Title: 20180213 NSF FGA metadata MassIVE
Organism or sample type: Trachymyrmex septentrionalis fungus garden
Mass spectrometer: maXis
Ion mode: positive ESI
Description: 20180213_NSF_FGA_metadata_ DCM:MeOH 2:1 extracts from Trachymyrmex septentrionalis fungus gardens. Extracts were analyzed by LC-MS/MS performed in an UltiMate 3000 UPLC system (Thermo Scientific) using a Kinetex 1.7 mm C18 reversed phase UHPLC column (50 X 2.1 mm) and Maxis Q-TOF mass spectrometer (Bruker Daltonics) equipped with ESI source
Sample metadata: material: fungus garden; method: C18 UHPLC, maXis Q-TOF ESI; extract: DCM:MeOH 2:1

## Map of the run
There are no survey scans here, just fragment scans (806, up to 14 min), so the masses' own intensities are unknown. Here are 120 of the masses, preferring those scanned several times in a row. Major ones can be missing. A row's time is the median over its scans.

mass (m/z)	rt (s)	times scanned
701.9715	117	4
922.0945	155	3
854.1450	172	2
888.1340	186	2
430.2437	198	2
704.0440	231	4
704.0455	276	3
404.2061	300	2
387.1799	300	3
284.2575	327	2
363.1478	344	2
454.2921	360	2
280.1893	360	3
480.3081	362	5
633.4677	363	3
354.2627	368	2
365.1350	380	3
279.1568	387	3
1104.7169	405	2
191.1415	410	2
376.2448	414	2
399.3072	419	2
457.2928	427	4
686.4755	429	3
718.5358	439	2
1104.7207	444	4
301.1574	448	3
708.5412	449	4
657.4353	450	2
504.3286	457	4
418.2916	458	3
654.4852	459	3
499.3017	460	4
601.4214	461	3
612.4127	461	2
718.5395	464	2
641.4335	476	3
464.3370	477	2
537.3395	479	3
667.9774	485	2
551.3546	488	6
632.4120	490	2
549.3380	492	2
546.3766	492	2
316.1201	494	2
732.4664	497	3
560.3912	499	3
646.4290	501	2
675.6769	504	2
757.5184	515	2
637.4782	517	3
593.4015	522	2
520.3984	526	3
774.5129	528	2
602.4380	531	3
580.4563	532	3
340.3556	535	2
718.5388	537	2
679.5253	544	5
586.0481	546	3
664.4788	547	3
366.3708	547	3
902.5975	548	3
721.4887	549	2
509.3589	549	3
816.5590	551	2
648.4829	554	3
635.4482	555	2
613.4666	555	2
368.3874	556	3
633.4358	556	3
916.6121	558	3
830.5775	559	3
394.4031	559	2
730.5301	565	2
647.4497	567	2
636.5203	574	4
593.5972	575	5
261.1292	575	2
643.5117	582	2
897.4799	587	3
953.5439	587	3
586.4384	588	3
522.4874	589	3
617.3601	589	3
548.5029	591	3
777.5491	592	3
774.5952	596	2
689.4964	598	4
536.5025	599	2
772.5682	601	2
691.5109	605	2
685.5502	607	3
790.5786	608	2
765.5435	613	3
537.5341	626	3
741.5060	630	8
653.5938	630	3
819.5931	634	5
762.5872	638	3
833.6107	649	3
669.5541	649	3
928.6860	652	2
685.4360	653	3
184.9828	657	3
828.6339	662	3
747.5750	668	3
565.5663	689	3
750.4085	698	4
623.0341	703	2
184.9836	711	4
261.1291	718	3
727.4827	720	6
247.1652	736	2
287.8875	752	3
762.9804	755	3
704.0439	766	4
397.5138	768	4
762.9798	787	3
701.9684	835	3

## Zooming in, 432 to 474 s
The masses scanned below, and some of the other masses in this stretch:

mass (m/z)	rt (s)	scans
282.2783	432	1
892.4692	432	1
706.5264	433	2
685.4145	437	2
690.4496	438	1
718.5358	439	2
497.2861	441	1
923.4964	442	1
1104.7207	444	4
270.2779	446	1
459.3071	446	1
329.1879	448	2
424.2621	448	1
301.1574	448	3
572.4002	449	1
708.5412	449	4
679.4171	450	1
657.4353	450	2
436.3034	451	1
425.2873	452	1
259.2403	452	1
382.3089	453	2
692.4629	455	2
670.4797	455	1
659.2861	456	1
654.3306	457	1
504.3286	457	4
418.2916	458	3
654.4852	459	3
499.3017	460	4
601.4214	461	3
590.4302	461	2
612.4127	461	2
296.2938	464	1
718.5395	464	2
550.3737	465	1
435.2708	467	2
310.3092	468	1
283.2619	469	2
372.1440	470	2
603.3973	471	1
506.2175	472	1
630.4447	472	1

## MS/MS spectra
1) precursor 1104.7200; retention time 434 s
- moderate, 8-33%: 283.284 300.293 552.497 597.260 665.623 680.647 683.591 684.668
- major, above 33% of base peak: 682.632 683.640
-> Tentative composition C54H107NO19P+. A better scan would help confirm this. Estimated probability 0.72.
Chance of each structure for C54H106NO19P [M+H]+: MIPC-D (C24), CCCCCCCCCCCCCCCCCCCCCC(O)C(O)C(=O)NC(COP(=O)(O)OC1C(O)C(O)C(O)C(O)C1OC1OC(CO)C(O)C(O)C1O)C(O)C(O)CCCCCCCCCCCCCC 0.23; not listed 0.77
Assigned peaks: 682.632 C42H84NO5+

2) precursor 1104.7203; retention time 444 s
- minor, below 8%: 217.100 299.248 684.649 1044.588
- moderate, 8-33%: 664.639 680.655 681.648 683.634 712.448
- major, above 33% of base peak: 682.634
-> C54H107NO19P+; most likely C54H106NO19P as [M+H]+. No structure assigned. A better scan would help confirm this. Estimated probability 0.70.
Chance of each structure for C54H106NO19P [M+H]+: MIPC-D (C24), CCCCCCCCCCCCCCCCCCCCCC(O)C(O)C(=O)NC(COP(=O)(O)OC1C(O)C(O)C(O)C(O)C1OC1OC(CO)C(O)C(O)C1O)C(O)C(O)CCCCCCCCCCCCCC 0.24; not listed 0.76
Assigned peaks: 680.655 C43H86NO4+; 682.634 C42H84NO5+; 684.649 C42H86NO5+; 712.448 C34H66NO14+

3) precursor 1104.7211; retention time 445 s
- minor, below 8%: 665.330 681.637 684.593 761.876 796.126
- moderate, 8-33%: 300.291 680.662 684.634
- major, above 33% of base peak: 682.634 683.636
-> C54H107NO19P+; most likely C54H106NO19P as [M+H]+. No structure assigned. A better scan would help confirm this. Estimated probability 0.70.
Chance of each structure for C54H106NO19P [M+H]+: MIPC-D (C24), CCCCCCCCCCCCCCCCCCCCCC(O)C(O)C(=O)NC(COP(=O)(O)OC1C(O)C(O)C(O)C(O)C1OC1OC(CO)C(O)C(O)C1O)C(O)C(O)CCCCCCCCCCCCCC 0.24; not listed 0.76
Assigned peaks: 300.291 C18H38NO2+; 681.637 C43H85O5+; 682.634 C42H84NO5+; 684.634 C42H87NO3P+

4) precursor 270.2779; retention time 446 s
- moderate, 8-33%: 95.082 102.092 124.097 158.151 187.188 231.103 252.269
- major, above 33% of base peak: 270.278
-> Tentative composition C17H36NO+.

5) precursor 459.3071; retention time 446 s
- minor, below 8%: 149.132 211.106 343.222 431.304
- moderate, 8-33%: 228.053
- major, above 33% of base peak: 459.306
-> Tentative composition C28H43O5+. A better scan would help confirm this.

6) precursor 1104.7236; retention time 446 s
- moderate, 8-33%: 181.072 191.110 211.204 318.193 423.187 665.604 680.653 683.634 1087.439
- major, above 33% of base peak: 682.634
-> C54H107NO19P+; most likely C54H106NO19P as [M+H]+. No structure assigned. A better scan would help confirm this. Estimated probability 0.70.
Chance of each structure for C54H106NO19P [M+H]+: MIPC-D (C24), CCCCCCCCCCCCCCCCCCCCCC(O)C(O)C(=O)NC(COP(=O)(O)OC1C(O)C(O)C(O)C(O)C1OC1OC(CO)C(O)C(O)C1O)C(O)C(O)CCCCCCCCCCCCCC 0.24; not listed 0.76
Assigned peaks: 211.204 C14H27O+; 680.653 C43H86NO4+; 682.634 C42H84NO5+

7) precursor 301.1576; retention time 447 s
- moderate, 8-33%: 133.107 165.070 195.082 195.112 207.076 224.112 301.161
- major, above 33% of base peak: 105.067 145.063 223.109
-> Precursor loses C6H6 to 223.109.

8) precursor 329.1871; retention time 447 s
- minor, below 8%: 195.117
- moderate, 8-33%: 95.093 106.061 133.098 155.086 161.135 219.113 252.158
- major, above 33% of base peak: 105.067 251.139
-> Precursor loses C6H6 to 251.139. By mass alone: 155.086 C12H11+. Ranked ion formulas (unconfirmed): C19H25N2O3+, score 0.23.

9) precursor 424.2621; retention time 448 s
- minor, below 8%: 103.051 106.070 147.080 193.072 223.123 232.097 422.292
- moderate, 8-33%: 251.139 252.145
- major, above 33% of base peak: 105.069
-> Composition C30H34NO+; not identified further. A better scan would help confirm this. Estimated probability 0.98.
Chance of each structure for C30H30O [M+NH4]+: 2,4,5-tris(1-phenylethyl)phenol, CC(c1ccccc1)c1cc(C(C)c2ccccc2)c(C(C)c2ccccc2)cc1O 0.20; 2,3,6-tris(1-phenylethyl)phenol, CC(c1ccccc1)c1ccc(C(C)c2ccccc2)c(C(C)c2ccccc2)c1O 0.12; 2,4,6-tris(1-phenylethyl)phenol, CC(c1ccccc1)c1cc(C(C)c2ccccc2)c(O)c(C(C)c2ccccc2)c1 0.08; 2,3,5-tris(1-phenylethyl)phenol, CC(c1ccccc1)c1cc(O)c(C(C)c2ccccc2)c(C(C)c2ccccc2)c1 0.05; 3,4,5-tris(1-phenylethyl)phenol, CC(c1ccccc1)c1cc(O)cc(C(C)c2ccccc2)c1C(C)c1ccccc1 0.04; not listed 0.51
Assigned peaks: 105.069 C8H9+; 147.080 C10H11O+

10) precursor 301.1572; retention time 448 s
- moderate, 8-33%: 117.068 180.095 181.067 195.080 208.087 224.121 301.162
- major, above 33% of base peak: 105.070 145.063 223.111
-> Precursor loses C6H6 to 223.111. By mass alone: 105.070 C8H9+.

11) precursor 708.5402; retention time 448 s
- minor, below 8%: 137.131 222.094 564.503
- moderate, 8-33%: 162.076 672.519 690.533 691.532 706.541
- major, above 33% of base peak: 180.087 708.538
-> [M+H]+ of C41H73NO8; best candidate, uncertain: Bacteriohopanetetrol carbapseudopentose ether, CC(CCC(O)C(O)C(O)COC1C(N)C(O)C(O)C1(O)CO)C1CCC2(C)C1CCC1(C)C2CCC2C3(C)CCCC(C)(C)C3CCC21C. Estimated probability 0.60. Class: Prenol lipids.
Chance of each structure for C41H73NO8 [M+H]+: Bacteriohopanetetrol carbapseudopentose ether, CC(CCC(O)C(O)C(O)COC1C(N)C(O)C(O)C1(O)CO)C1CCC2(C)C1CCC1(C)C2CCC2C3(C)CCCC(C)(C)C3CCC21C 0.60; CC(CC(O)C(O)CC(O)COC1C(N)C(O)C(O)C1(O)CO)C1CCC2(C)C1CCC1(C)C2CCC2C3(C)CCCC(C)(C)C3CCC21C (in silico) 0.03; not listed 0.37
Assigned peaks: 137.131 C10H17+; 162.076 C6H12NO4+; 180.087 C6H14NO5+; 672.519 C41H70NO6+ (loss of 2 H2O); 690.533 C41H72NO7+ (loss of H2O); 708.538 C41H74NO8+ precursor

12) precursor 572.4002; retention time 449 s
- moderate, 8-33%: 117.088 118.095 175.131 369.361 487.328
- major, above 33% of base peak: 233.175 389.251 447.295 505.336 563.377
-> Tentative composition C27H58NO11+. This spectrum alone may not be enough to confirm it.

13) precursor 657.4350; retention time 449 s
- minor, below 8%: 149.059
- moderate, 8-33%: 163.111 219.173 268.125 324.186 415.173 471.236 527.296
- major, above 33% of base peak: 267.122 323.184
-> [M+H]+ of C39H60O8; best candidate, uncertain: CC(C)(C)c1cc(CCC(=O)OCC(CO)(CO)COC(=O)CCc2cc(C(C)(C)C)c(O)c(C(C)(C)C)c2)cc(C(C)(C)C)c1O. Estimated probability 0.64.
Chance of each structure for C39H60O8 [M+H]+: CC(C)(C)c1cc(CCC(=O)OCC(CO)(CO)COC(=O)CCc2cc(C(C)(C)C)c(O)c(C(C)(C)C)c2)cc(C(C)(C)C)c1O 0.64; CC(C)(C)c1cc(CCC(=O)OCC(C)(COC(=O)CCc2cc(C(C)(C)C)c(O)c(C(C)(C)C)c2)C(O)O)cc(C(C)(C)C)c1O 0.07; not listed 0.29
Assigned peaks: 149.059 C9H9O2+; 163.111 C11H15O+; 219.173 C15H23O+; 267.122 C14H19O5+; 323.184 C18H27O5+; 415.173 C23H27O7+; 471.236 C27H35O7+ (loss of C12H26O); 527.296 C31H43O7+ (loss of C8H18O)

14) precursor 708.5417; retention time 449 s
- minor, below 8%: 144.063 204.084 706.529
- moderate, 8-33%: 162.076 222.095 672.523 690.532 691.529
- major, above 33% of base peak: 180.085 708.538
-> Likely Bacteriohopanetetrol carbapseudopentose ether, CC(CCC(O)C(O)C(O)COC1C(N)C(O)C(O)C1(O)CO)C1CCC2(C)C1CCC1(C)C2CCC2C3(C)CCCC(C)(C)C3CCC21C or a close isomer (C41H73NO8, [M+H]+). Estimated probability 0.82. Class: Prenol lipids.
Chance of each structure for C41H73NO8 [M+H]+: Bacteriohopanetetrol carbapseudopentose ether, CC(CCC(O)C(O)C(O)COC1C(N)C(O)C(O)C1(O)CO)C1CCC2(C)C1CCC1(C)C2CCC2C3(C)CCCC(C)(C)C3CCC21C 0.45; Bacteriohopanetetrol glucosamine, CC(CCC(O)C(O)C(O)COC1OC(CO)C(O)C(O)C1N)C1CCC2(C)C1CCC1(C)C2CCC2C3(C)CCCC(C)(C)C3CCC21C 0.05; not listed 0.50
Assigned peaks: 162.076 C6H12NO4+; 180.085 C6H14NO5+; 222.095 C8H16NO6+; 672.523 C41H70NO6+ (loss of 2 H2O); 690.532 C41H72NO7+ (loss of H2O); 708.538 C41H74NO8+ precursor

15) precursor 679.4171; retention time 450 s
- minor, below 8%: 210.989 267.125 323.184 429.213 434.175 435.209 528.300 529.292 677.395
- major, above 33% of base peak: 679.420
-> Elutes with scan 13, and the two masses fit one molecule, C39H60O8, as [M+H]+ there and [M+Na]+ here. That would make the ion C39H60NaO8+.

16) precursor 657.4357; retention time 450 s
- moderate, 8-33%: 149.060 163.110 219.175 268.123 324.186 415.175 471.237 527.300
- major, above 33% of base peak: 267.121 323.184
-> [M+H]+ of C39H60O8; best candidate, uncertain: CC(C)(C)c1cc(CCC(=O)OCC(CO)(CO)COC(=O)CCc2cc(C(C)(C)C)c(O)c(C(C)(C)C)c2)cc(C(C)(C)C)c1O. Estimated probability 0.64. Class: Benzene and substituted derivatives.
Chance of each structure for C39H60O8 [M+H]+: CC(C)(C)c1cc(CCC(=O)OCC(CO)(CO)COC(=O)CCc2cc(C(C)(C)C)c(O)c(C(C)(C)C)c2)cc(C(C)(C)C)c1O 0.64; CC(C)(C)c1cc(CCC(=O)OCC(C)(COC(=O)CCc2cc(C(C)(C)C)c(O)c(C(C)(C)C)c2)C(O)O)cc(C(C)(C)C)c1O 0.07; not listed 0.29
Assigned peaks: 149.060 C9H9O2+; 163.110 C11H15O+; 219.175 C15H23O+; 267.121 C14H19O5+; 323.184 C18H27O5+; 415.175 C23H27O7+; 471.237 C27H35O7+ (loss of C12H26O); 527.300 C31H43O7+ (loss of C8H18O)

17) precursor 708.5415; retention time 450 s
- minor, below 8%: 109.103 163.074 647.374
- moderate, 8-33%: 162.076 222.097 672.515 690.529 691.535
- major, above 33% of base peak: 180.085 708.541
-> [M+H]+ of C41H73NO8; best candidate, uncertain: Bacteriohopanetetrol carbapseudopentose ether, CC(CCC(O)C(O)C(O)COC1C(N)C(O)C(O)C1(O)CO)C1CCC2(C)C1CCC1(C)C2CCC2C3(C)CCCC(C)(C)C3CCC21C. Estimated probability 0.50. Class: Prenol lipids.
Chance of each structure for C41H73NO8 [M+H]+: Bacteriohopanetetrol carbapseudopentose ether, CC(CCC(O)C(O)C(O)COC1C(N)C(O)C(O)C1(O)CO)C1CCC2(C)C1CCC1(C)C2CCC2C3(C)CCCC(C)(C)C3CCC21C 0.50; Bacteriohopanetetrol glucosamine, CC(CCC(O)C(O)C(O)COC1OC(CO)C(O)C(O)C1N)C1CCC2(C)C1CCC1(C)C2CCC2C3(C)CCCC(C)(C)C3CCC21C 0.04; not listed 0.46
Assigned peaks: 162.076 C6H12NO4+; 163.074 C10H11O2+; 180.085 C6H14NO5+; 222.097 C8H16NO6+; 672.515 C41H70NO6+ (loss of 2 H2O); 690.529 C41H72NO7+ (loss of H2O); 708.541 C41H74NO8+ precursor

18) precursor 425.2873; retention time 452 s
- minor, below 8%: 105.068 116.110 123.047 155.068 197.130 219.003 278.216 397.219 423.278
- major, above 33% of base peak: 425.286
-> Tentative composition C22H42NaO6+. Another ion of the same compound would help confirm this.

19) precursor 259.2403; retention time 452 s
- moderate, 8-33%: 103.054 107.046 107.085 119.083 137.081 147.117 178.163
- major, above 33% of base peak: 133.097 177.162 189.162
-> Composition C19H31+; not identified further. A better scan would help confirm this. Much of the strong signal is not assigned to this ion.

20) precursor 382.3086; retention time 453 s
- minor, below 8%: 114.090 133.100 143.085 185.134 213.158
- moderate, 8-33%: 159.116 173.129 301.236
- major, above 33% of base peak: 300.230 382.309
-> C26H40NO+; most likely C26H39NO as [M+H]+. No structure assigned. A better scan would help confirm this. Estimated probability 0.71.
Chance of each structure for C26H39NO [M+H]+: N-naphthalen-1-ylhexadecanamide, CCCCCCCCCCCCCCCC(=O)Nc1cccc2ccccc12 0.10; N-naphthalen-2-ylhexadecanamide, CCCCCCCCCCCCCCCC(=O)Nc1ccc2ccccc2c1 0.08; not listed 0.82
Assigned peaks: 133.100 C10H13+; 143.085 C11H11+; 159.116 C12H15+; 300.230 C20H30NO+ (loss of C6H10); 382.309 C26H40NO+ precursor

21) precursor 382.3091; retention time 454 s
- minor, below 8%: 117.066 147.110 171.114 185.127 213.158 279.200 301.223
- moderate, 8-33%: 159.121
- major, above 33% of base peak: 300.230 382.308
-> Tentative composition C26H40NO+.

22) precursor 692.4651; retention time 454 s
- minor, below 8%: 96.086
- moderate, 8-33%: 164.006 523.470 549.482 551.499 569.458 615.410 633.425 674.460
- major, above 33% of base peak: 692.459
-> No confident match or formula.

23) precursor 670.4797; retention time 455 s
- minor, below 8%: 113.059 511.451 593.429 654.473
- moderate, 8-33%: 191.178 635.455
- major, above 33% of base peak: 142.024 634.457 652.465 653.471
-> Precursor loses H2O to 652.465, 2 H2O to 634.457. Ranked ion formulas (unconfirmed): C39H64N3O6+, score 0.16.

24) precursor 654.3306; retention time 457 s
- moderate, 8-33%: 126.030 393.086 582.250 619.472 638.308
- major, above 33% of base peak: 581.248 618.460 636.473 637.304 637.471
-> Tentative composition C33H54NO8P2+. This spectrum alone may not be enough to confirm it. Much of the strong signal is not assigned to this ion.

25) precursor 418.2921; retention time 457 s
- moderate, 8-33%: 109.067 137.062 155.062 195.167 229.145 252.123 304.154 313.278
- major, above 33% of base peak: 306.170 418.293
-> Tentative composition C23H41NNaO4+. Another ion of the same compound would help confirm this.

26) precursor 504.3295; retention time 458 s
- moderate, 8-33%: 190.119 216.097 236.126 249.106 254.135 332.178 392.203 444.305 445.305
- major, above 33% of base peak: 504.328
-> Tentative composition C27H47NNaO6+. Estimated probability 0.61.
Assigned peaks: 190.119 C10H17NNaO+; 254.135 C11H21NNaO4+; 392.203 C19H31NNaO6+ (loss of C8H16); 444.305 C25H43NNaO4+ (loss of C2H4O2); 504.328 C27H47NNaO6+ precursor

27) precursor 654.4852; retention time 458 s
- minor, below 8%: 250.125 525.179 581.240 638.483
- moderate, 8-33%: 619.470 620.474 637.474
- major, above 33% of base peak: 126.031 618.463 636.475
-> Precursor loses H2O to 636.475, 2 H2O to 618.463.

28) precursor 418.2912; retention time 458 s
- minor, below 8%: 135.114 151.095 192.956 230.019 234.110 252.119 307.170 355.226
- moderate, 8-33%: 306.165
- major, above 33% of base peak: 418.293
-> Tentative composition C23H41NNaO4+. Another ion of the same compound would help confirm this. Estimated probability 0.73.
Assigned peaks: 151.095 C6H15O4+; 234.110 C11H17NNaO3+ (loss of C12H24O); 252.119 C11H19NNaO4+ (loss of C12H22); 306.165 C15H25NNaO4+ (loss of C8H16); 418.293 C23H41NNaO4+ precursor

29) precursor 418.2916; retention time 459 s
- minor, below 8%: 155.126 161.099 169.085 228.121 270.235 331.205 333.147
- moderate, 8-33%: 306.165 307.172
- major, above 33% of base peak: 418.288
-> Tentative composition C23H41NNaO4+. Another ion of the same compound would help confirm this. Estimated probability 0.77.
Assigned peaks: 169.085 C9H13O3+; 306.165 C15H25NNaO4+ (loss of C8H16); 418.288 C23H41NNaO4+ precursor

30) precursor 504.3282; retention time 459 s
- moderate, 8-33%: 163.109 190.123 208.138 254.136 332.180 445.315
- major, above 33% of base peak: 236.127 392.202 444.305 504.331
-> Precursor loses C2H4O2 to 444.305.

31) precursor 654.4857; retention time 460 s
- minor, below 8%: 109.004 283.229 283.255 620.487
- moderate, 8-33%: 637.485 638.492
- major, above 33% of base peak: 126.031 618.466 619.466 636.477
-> Precursor loses H2O to 636.477, 2 H2O to 618.466.

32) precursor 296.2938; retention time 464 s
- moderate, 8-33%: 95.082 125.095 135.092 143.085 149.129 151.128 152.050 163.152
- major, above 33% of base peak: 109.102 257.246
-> Tentative composition C19H38NO+. A better scan would help confirm this. Much of the strong signal is not assigned to this ion.

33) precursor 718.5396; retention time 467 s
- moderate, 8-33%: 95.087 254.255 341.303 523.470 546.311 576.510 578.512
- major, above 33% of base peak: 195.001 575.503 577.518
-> [M+H]+ of PE 34:1, C39H76NO8P (rule-based lipid annotation).
Assigned peaks: 341.303 C21H41O3+; 523.470 C33H63O4+ (loss of C6H14NO4P); 575.503 C37H67O4+; 576.510 C33H71NO4P+ (loss of C6H6O4); 577.518 C37H69O4+ (loss of C2H8NO4P); 578.512 C36H68NO4+ (loss of C3H9O4P)

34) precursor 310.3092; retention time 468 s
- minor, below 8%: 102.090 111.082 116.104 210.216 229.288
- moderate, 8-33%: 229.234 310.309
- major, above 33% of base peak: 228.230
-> C20H40NO+; most likely C20H39NO as [M+H]+. No structure assigned. A better scan would help confirm this. Estimated probability 0.86.
Chance of each structure for C20H39NO [M+H]+: N-cyclohexyltetradecanamide, CCCCCCCCCCCCCC(=O)NC1CCCCC1 0.42; not listed 0.58
Assigned peaks: 228.230 C14H30NO+ (loss of C6H10); 310.309 C20H40NO+ precursor

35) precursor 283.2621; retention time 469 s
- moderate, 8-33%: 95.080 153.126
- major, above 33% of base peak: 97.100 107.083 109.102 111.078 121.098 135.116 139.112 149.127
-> Composition C18H35O2+; not identified further. Much of the strong signal is not assigned to this ion.

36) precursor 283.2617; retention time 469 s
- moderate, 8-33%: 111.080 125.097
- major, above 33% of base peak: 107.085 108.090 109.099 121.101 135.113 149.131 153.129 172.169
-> Composition C18H35O2+; not identified further. Much of the strong signal is not assigned to this ion.

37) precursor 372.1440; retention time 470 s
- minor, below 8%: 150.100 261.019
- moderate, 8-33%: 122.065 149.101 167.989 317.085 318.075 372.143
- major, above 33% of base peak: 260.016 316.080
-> C21H26NOS2+; most likely C21H25NOS2 as [M+H]+. No structure assigned. Estimated probability 0.89. Class: Benzothiazoles. A better scan would help confirm this.
Chance of each structure for C21H25NOS2 [M+H]+: CC(C)(C)c1cc(Sc2nc3ccccc3s2)cc(C(C)(C)C)c1O (in silico) 0.08; CC(C)(C)c1cc(Sc2nc3ccccc3s2)c(O)c(C(C)(C)C)c1 (in silico) 0.04; not listed 0.88
Assigned peaks: 316.080 C17H18NOS2+ (loss of C4H8); 372.143 C21H26NOS2+ precursor

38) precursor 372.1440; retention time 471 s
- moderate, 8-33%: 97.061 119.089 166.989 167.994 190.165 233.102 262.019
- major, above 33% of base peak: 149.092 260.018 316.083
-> C21H26NOS2+; most likely C21H25NOS2 as [M+H]+. No structure assigned. A better scan would help confirm this. Estimated probability 0.89.
Chance of each structure for C21H25NOS2 [M+H]+: CC(C)(C)c1cc(Sc2nc3ccccc3s2)cc(C(C)(C)C)c1O (in silico) 0.08; CC(C)(C)c1cc(Sc2nc3ccccc3s2)c(O)c(C(C)(C)C)c1 (in silico) 0.04; not listed 0.88
Assigned peaks: 119.089 C6H15S+; 167.994 C7H6NS2+; 233.102 C11H21OS2+ (loss of C10H5N); 260.018 C13H10NOS2+ (loss of C8H16); 316.083 C17H18NOS2+ (loss of C4H8)

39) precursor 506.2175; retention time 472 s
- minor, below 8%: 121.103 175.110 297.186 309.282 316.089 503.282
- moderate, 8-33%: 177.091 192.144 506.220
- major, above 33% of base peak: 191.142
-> Tentative composition C30H36NO2S2+. Estimated probability 0.58.
Assigned peaks: 175.110 C12H15O+; 177.091 C11H13O2+; 191.142 C13H19O+; 506.220 C30H36NO2S2+ precursor

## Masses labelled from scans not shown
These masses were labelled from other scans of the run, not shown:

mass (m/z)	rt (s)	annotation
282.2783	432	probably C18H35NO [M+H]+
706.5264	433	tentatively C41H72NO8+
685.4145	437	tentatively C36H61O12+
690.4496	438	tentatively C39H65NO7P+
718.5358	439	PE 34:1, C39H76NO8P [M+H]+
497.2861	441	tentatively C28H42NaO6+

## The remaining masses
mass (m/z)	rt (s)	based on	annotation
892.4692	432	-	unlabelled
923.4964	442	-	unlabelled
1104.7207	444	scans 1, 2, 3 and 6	probably C54H106NO19P [M+H]+
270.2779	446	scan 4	tentatively C17H36NO+
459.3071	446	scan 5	tentatively C28H43O5+
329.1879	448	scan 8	unlabelled
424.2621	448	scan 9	probably C30H34NO+
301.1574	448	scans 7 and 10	unlabelled
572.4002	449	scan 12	tentatively C27H58NO11+
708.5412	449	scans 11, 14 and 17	likely Bacteriohopanetetrol carbapseudopentose ether or an isomer, C41H73NO8 [M+H]+
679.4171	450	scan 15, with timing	probably [M+Na]+ of the molecule that gives 657.4353 (C39H60O8), usually a lab contaminant
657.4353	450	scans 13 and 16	tentatively CC(C)(C)c1cc(CCC(=O)OCC(CO)(CO)COC(=O)CCc2cc(C(C)(C)C)c(O)c(C(C)(C)C)c2)cc(C(C)(C)C)c1O, C39H60O8 [M+H]+, usually a lab contaminant
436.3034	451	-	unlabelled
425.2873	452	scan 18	tentatively C22H42NaO6+
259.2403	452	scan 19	probably C19H31+ (the spectrum may be mixed)
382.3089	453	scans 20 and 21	probably C26H39NO [M+H]+
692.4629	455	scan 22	unlabelled
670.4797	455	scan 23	unlabelled
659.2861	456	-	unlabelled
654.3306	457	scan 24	tentatively C33H54NO8P2+ (the spectrum may be mixed)
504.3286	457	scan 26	tentatively C27H47NNaO6+
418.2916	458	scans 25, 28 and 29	tentatively C23H41NNaO4+
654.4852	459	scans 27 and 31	unlabelled
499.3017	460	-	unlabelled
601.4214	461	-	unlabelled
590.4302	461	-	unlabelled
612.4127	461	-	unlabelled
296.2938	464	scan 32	tentatively C19H38NO+ (the spectrum may be mixed)
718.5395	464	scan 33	PE 34:1, C39H76NO8P [M+H]+
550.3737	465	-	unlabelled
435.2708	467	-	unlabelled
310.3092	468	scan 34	probably C20H39NO [M+H]+
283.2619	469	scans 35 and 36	probably C18H35O2+ (the spectrum may be mixed)
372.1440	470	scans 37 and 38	probably C21H25NOS2 [M+H]+
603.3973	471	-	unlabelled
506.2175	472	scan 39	tentatively C30H36NO2S2+
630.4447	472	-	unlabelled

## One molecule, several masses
- At 450 s, 2 masses probably come from one molecule, tentatively CC(C)(C)c1cc(CCC(=O)OCC(CO)(CO)COC(=O)CCc2cc(C(C)(C)C)c(O)c(C(C)(C)C)c2)cc(C(C)(C)C)c1O (C39H60O8), usually a lab contaminant: 657.4353 [M+H]+ and 679.4171 [M+Na]+.